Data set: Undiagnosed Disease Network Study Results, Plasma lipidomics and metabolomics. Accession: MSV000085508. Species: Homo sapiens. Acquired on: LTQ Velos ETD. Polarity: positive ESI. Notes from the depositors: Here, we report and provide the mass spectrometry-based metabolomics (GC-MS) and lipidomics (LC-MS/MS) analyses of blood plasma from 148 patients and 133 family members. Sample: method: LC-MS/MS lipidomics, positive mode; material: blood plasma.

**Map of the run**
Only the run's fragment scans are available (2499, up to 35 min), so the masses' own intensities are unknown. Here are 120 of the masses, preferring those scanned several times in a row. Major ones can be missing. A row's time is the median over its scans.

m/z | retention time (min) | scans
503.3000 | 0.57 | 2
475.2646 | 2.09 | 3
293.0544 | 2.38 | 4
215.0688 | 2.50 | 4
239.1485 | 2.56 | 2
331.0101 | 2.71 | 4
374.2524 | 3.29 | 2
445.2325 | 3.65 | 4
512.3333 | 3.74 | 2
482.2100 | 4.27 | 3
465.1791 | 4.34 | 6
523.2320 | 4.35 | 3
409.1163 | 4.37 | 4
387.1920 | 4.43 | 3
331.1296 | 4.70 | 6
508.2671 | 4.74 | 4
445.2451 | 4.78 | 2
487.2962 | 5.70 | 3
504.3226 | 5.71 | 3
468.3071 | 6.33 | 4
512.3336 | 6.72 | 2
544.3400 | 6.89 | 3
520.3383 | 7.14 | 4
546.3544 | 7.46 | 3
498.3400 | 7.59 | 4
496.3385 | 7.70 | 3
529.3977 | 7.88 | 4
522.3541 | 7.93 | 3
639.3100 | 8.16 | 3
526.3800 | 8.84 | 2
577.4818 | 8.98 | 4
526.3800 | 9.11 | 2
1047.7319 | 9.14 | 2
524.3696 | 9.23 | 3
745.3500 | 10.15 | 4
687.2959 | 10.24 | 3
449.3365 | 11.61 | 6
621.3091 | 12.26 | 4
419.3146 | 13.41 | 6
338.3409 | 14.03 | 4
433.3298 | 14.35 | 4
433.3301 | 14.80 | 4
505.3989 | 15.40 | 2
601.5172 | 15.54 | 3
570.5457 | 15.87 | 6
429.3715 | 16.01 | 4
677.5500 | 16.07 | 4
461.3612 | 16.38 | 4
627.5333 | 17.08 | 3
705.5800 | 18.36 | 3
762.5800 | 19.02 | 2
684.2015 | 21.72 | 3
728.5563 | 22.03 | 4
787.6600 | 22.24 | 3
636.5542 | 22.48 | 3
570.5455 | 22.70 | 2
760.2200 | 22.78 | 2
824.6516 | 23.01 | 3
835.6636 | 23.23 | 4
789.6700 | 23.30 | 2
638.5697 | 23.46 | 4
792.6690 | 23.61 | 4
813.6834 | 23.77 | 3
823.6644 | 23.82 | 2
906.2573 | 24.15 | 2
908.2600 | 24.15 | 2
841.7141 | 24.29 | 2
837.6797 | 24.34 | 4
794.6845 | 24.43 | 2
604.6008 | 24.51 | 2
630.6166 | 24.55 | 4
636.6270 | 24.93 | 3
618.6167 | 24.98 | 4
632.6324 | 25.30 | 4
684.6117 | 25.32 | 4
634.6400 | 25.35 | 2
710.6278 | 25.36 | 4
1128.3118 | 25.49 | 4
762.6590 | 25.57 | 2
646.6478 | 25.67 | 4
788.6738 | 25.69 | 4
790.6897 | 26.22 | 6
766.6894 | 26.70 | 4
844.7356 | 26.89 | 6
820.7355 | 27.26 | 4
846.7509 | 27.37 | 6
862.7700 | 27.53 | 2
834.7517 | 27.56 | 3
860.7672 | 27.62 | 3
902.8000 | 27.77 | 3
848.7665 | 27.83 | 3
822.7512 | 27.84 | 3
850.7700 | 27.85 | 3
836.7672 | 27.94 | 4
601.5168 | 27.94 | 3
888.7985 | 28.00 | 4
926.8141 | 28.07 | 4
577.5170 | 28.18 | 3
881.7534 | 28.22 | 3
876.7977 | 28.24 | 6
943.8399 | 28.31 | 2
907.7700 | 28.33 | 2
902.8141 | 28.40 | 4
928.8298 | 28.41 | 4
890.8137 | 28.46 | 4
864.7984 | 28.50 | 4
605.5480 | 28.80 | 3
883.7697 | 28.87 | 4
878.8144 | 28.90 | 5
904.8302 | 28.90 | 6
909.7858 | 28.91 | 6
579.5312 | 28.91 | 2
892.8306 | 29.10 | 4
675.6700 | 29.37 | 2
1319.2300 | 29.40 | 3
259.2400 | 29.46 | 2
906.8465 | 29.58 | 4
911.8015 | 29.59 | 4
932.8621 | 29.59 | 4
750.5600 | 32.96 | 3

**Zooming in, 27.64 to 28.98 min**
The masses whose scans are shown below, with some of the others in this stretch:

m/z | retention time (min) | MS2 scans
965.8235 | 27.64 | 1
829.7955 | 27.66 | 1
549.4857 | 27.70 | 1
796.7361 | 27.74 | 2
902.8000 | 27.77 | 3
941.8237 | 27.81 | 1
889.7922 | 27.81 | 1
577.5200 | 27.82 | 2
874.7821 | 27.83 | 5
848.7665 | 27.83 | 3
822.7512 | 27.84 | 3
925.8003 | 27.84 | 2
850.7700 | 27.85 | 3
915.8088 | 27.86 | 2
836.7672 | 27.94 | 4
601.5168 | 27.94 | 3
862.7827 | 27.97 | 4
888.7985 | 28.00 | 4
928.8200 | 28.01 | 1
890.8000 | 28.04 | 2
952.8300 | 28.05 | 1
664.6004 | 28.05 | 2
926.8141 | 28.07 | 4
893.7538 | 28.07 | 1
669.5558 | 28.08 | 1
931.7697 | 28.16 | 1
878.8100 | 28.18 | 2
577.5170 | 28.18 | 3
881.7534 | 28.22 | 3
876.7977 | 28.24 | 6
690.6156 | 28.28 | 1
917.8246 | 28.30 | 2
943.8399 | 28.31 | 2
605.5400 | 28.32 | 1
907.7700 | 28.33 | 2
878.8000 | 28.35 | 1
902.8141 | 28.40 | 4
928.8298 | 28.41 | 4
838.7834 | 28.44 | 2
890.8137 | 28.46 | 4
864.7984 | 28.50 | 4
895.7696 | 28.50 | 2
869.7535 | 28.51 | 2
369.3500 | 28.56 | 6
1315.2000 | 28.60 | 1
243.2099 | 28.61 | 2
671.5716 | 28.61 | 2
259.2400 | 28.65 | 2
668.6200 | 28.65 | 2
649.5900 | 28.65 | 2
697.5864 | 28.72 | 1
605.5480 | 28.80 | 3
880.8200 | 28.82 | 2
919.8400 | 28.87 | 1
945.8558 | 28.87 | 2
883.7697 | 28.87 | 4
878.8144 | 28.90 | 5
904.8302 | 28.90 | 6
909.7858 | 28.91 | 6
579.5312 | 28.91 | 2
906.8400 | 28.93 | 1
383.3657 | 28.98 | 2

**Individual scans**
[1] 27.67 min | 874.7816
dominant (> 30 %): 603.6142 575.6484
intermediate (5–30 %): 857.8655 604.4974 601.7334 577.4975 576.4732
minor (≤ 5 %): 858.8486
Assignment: Ion formula probably C55H104NO6+.
Assigned peaks:
  575.6484: C41H83+

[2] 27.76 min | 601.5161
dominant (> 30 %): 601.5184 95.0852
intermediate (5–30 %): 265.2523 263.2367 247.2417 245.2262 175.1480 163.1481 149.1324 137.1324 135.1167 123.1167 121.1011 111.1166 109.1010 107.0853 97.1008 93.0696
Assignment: Likely formula C39H70O5 ([M+H-H2O]+, ion C39H69O4+).
Assigned peaks:
  93.0696: C7H9+
  95.0852: C7H11+
  97.1008: C7H13+
  107.0853: C8H11+
  109.1010: C8H13+
  111.1166: C8H15+
  121.1011: C9H13+
  123.1167: C9H15+
  135.1167: C10H15+
  137.1324: C10H17+
  149.1324: C11H17+
  163.1481: C12H19+
  175.1480: C13H19+
  245.2262: C18H29+
  247.2417: C18H31+
  263.2367: C18H31O+
  265.2523: C18H33O+
  601.5184: C39H69O4+ precursor

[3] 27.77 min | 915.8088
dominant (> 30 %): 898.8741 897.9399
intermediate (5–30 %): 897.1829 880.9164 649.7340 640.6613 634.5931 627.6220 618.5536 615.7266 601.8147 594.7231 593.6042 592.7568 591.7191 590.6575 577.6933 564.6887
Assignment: Ion formula probably C57H107N2O6+. This ion alone may not settle the call.

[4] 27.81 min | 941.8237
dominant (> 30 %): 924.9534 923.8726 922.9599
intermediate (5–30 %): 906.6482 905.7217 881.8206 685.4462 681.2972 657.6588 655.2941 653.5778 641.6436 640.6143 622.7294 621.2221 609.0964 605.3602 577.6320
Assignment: Ion formula probably C59H109N2O6+. This ion alone may not settle the call.

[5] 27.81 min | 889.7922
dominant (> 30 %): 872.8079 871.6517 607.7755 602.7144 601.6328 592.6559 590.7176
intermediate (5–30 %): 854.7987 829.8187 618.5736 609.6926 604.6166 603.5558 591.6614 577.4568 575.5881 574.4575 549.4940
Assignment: Ion formula probably C55H105N2O6+. This ion alone may not settle the call.

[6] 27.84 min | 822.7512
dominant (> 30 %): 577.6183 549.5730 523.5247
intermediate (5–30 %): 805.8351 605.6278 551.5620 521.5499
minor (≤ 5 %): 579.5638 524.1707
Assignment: Ion formula probably C51H100NO6+.

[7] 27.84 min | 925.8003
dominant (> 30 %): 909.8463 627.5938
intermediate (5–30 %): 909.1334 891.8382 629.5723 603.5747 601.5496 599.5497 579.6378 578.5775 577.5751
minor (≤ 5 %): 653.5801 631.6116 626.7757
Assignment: Ion formula probably C59H106NO6+. The selected precursor is its M+1 isotope peak.

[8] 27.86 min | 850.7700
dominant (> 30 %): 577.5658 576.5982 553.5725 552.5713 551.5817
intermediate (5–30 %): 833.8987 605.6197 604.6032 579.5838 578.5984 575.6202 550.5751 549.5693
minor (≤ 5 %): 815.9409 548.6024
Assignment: Ion formula probably C53H102NO6+. The selected precursor is its M+2 isotope peak.

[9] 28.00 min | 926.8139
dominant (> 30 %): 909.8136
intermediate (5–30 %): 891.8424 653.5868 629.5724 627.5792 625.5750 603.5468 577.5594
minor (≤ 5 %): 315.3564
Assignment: Ion formula probably C59H108NO6+.
Assigned peaks:
  577.5594: C41H71N+•
  625.5750: C39H77O5+
  653.5868: C44H77O3+
  909.8136: C59H107NO5+•

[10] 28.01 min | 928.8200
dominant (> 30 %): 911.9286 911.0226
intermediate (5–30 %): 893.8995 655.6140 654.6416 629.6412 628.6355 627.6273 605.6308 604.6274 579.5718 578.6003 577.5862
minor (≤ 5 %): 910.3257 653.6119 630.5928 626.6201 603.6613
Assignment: Ion formula C59H108NO6+; adduct and structure open. The selected precursor is its M+2 isotope peak.

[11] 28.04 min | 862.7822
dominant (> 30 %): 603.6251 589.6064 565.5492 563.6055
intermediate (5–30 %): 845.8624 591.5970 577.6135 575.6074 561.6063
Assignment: Ion formula C54H104NO6+; adduct and structure open. This scan alone may not settle the call.

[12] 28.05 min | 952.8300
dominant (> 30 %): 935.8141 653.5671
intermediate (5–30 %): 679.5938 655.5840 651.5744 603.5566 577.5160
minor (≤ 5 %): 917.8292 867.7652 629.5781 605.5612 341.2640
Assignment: Ion formula probably C61H110NO6+. This scan alone may not settle the call.

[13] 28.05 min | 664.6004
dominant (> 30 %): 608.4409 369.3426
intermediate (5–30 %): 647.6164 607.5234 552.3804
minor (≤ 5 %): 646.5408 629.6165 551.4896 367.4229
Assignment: Ion formula probably C45H78NO2+.

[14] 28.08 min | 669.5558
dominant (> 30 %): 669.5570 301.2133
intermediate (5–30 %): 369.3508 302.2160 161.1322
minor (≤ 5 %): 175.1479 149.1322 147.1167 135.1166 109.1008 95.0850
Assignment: A weak lead: CE 18:3, C45H74O2, [M+Na]+.
Assigned peaks:
  147.1167: C11H15+
  161.1322: C12H17+
  301.2133: C18H30NaO2+
  369.3508: C27H45+
  669.5570: C45H74NaO2+ precursor

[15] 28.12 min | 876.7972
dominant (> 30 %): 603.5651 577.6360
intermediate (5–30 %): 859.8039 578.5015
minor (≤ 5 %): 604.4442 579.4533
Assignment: Ion formula probably C55H106NO6+.

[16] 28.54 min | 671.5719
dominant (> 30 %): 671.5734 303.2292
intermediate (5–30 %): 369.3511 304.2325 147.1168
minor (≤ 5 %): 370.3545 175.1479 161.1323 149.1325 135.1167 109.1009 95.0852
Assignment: A weak lead: CE 18:2, C45H76O2, [M+Na]+.
Assigned peaks:
  147.1168: C11H15+
  161.1323: C12H17+
  303.2292: C18H32NaO2+
  369.3511: C27H45+
  671.5734: C45H76NaO2+ precursor

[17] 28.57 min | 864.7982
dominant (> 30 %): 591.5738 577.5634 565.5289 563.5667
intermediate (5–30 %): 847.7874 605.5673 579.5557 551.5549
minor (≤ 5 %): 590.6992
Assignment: Ion formula probably C54H106NO6+. This scan alone may not settle the call.

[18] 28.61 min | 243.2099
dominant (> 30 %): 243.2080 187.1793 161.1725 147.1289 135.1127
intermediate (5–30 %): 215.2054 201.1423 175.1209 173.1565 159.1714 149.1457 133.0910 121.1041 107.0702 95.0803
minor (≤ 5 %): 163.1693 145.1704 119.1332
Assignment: Unassigned.

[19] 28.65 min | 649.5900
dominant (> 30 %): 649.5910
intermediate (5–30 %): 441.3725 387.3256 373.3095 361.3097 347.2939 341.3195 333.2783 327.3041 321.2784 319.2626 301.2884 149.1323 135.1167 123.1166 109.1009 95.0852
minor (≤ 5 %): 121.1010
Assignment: Appears at about the same time as scan 16, and together they fit one molecule, C45H76O2, as [M+Na]+ there and [M+H]+ here. A weak lead: CE 18:2, C45H76O2, [M+H]+.
Assigned peaks:
  95.0852: C7H11+
  109.1009: C8H13+
  121.1010: C9H13+
  123.1166: C9H15+
  135.1167: C10H15+
  149.1323: C11H17+
  301.2884: C22H37+
  319.2626: C21H35O2+
  321.2784: C21H37O2+
  327.3041: C24H39+
  333.2783: C22H37O2+
  341.3195: C25H41+
  347.2939: C23H39O2+
  361.3097: C24H41O2+
  373.3095: C25H41O2+
  387.3256: C26H43O2+
  441.3725: C30H49O2+
  649.5910: C45H77O2+ precursor

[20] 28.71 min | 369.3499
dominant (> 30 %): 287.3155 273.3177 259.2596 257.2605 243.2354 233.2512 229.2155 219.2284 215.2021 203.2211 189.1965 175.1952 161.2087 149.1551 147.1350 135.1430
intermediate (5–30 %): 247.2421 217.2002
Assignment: Ion formula C27H45+; adduct and structure open. This scan alone may not settle the call. Much of the strong signal is not assigned to this ion.

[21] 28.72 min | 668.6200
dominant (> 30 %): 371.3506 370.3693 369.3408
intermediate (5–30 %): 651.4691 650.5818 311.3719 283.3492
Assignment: Ion formula probably C41H82NO5+. This scan alone may not settle the call.

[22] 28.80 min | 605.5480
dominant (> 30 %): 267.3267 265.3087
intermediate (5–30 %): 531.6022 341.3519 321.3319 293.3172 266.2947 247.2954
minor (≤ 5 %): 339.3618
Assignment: Ion formula probably C39H73O4+. This scan alone may not settle the call.

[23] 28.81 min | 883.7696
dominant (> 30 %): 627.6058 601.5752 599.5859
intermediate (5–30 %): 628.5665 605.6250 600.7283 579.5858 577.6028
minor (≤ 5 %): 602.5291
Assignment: Ion formula C55H104NaO6+; adduct and structure open. Likely class: Glycerolipids. This scan alone may not settle the call.
Assigned peaks:
  579.5858: C42H75+
  601.5752: C37H77O5+

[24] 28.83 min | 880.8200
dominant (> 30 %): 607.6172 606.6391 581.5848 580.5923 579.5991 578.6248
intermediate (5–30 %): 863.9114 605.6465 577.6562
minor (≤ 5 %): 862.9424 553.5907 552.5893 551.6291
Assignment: Ion formula probably C55H108NO6+. The selected precursor is its M+2 isotope peak.

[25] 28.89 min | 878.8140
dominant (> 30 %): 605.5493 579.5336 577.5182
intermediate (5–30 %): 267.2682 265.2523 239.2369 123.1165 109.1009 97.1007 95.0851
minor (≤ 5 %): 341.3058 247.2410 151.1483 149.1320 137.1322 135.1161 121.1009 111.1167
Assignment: [M+NH4]+ of TG 52:1, C55H104O6 (rule-based lipid annotation). Only the total of carbons and double bonds is known.
Assigned peaks:
  95.0851: C7H11+
  97.1007: C7H13+
  109.1009: C8H13+
  111.1167: C8H15+
  121.1009: C9H13+
  123.1165: C9H15+
  135.1161: C10H15+
  137.1322: C10H17+
  239.2369: C16H31O+
  247.2410: C18H31+
  265.2523: C18H33O+
  267.2682: C18H35O+
  577.5182: C37H69O4+
  579.5336: C37H71O4+
  605.5493: C39H73O4+

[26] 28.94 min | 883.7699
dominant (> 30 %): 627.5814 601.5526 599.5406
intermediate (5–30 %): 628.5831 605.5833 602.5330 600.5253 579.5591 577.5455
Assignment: Elutes with scan 25, and the two masses fit one molecule, C55H104O6, as [M+NH4]+ there and [M+Na]+ here. The ion is then C55H104NaO6+.
Assigned peaks:
  599.5406: C40H71O3+

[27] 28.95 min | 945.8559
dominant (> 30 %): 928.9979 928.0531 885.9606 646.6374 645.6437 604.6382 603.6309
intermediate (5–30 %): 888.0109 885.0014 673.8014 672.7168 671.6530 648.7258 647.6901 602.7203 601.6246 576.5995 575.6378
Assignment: Ion formula probably C59H113N2O6+. This ion alone may not settle the call.

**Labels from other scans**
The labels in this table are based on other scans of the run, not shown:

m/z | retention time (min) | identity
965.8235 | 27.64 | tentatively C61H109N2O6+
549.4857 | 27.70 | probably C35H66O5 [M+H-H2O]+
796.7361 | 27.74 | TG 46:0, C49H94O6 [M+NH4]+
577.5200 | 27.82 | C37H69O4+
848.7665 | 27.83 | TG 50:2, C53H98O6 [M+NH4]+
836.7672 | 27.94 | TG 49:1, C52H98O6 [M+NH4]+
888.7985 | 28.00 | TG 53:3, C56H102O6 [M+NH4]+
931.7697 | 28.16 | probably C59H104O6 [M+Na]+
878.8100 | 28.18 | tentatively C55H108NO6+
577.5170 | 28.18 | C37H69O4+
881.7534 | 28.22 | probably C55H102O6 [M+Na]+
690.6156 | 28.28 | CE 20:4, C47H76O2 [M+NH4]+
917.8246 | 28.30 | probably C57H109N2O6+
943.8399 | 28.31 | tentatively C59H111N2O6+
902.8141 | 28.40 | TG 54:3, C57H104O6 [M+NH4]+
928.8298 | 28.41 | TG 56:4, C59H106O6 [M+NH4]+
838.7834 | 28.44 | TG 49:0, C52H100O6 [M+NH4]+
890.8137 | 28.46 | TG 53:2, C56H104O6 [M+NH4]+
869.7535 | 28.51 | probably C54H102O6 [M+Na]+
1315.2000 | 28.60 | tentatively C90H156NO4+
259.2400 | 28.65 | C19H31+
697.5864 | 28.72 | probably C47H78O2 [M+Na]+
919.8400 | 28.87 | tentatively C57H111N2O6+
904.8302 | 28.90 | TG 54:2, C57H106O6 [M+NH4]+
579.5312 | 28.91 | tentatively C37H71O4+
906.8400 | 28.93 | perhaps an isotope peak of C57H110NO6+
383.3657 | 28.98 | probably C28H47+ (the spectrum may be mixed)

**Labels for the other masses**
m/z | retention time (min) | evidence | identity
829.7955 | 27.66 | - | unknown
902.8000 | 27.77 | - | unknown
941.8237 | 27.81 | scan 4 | tentatively C59H109N2O6+
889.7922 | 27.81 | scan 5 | tentatively C55H105N2O6+
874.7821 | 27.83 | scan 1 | tentatively C55H104NO6+
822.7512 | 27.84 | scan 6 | tentatively C51H100NO6+
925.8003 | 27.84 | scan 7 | perhaps an isotope peak of C59H106NO6+
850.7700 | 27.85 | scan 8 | perhaps an isotope peak of C53H102NO6+
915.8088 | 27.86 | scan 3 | tentatively C57H107N2O6+
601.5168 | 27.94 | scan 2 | probably C39H70O5 [M+H-H2O]+
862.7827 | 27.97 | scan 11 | probably C54H104NO6+
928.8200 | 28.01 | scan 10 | perhaps an isotope peak of C59H108NO6+
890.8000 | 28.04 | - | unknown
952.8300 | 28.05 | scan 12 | tentatively C61H110NO6+
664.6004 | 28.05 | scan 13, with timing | probably [M+NH4]+ of the molecule that gives 669.5558 (tentatively CE 18:3)
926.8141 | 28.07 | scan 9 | tentatively C59H108NO6+
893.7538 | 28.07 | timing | probably [M+Na]+ of the molecule that gives 888.7985 (TG 53:3)
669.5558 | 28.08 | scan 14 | tentatively CE 18:3, C45H74O2 [M+Na]+
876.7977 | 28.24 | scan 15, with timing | probably [M+NH4]+ of the molecule that gives 881.7534 (C55H102O6)
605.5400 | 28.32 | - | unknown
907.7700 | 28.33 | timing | probably [M+Na]+ of the molecule that gives 902.8141 (TG 54:3)
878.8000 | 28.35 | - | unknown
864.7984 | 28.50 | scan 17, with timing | probably [M+NH4]+ of the molecule that gives 869.7535 (C54H102O6)
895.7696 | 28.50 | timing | probably [M+Na]+ of the molecule that gives 890.8137 (TG 53:2)
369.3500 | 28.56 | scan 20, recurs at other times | probably C27H45+ (the spectrum may be mixed) (perhaps background, or a peak's tail)
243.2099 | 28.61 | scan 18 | unknown
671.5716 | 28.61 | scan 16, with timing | probably [M+Na]+ of the molecule that gives 649.5900 (tentatively CE 18:2)
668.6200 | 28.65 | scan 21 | tentatively C41H82NO5+
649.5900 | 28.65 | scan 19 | tentatively CE 18:2, C45H76O2 [M+H]+
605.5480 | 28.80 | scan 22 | tentatively C39H73O4+
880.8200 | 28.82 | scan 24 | perhaps an isotope peak of C55H108NO6+
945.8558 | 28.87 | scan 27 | tentatively C59H113N2O6+
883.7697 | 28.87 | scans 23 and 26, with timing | probably [M+Na]+ of the molecule that gives 878.8144 (TG 52:1)
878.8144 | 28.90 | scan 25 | TG 52:1, C55H104O6 [M+NH4]+
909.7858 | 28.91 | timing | probably [M+Na]+ of the molecule that gives 904.8302 (TG 54:2)

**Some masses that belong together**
- At 28.00 min, 2 masses probably come from one molecule, TG 53:3 (C56H102O6): 888.7985 [M+NH4]+ and 893.7538 [M+Na]+.
- At 28.08 min, 2 masses probably come from one molecule, tentatively CE 18:3 (C45H74O2): 669.5558 [M+Na]+ and 664.6004 [M+NH4]+.
- At 28.22 min, 2 masses probably come from one molecule, C55H102O6: 881.7534 [M+Na]+ and 876.7977 [M+NH4]+.
- At 28.40 min, 2 masses probably come from one molecule, TG 54:3 (C57H104O6): 902.8141 [M+NH4]+ and 907.7700 [M+Na]+.
- At 28.46 min, 2 masses probably come from one molecule, TG 53:2 (C56H104O6): 890.8137 [M+NH4]+ and 895.7696 [M+Na]+.
- At 28.51 min, 2 masses probably come from one molecule, C54H102O6: 869.7535 [M+Na]+ and 864.7984 [M+NH4]+.
- At 28.65 min, 2 masses probably come from one molecule, tentatively CE 18:2 (C45H76O2): 649.5900 [M+H]+ and 671.5716 [M+Na]+.
- At 28.90 min, 2 masses probably come from one molecule, TG 52:1 (C55H104O6): 878.8144 [M+NH4]+ and 883.7697 [M+Na]+.
- At 28.90 min, 2 masses probably come from one molecule, TG 54:2 (C57H106O6): 904.8302 [M+NH4]+ and 909.7858 [M+Na]+.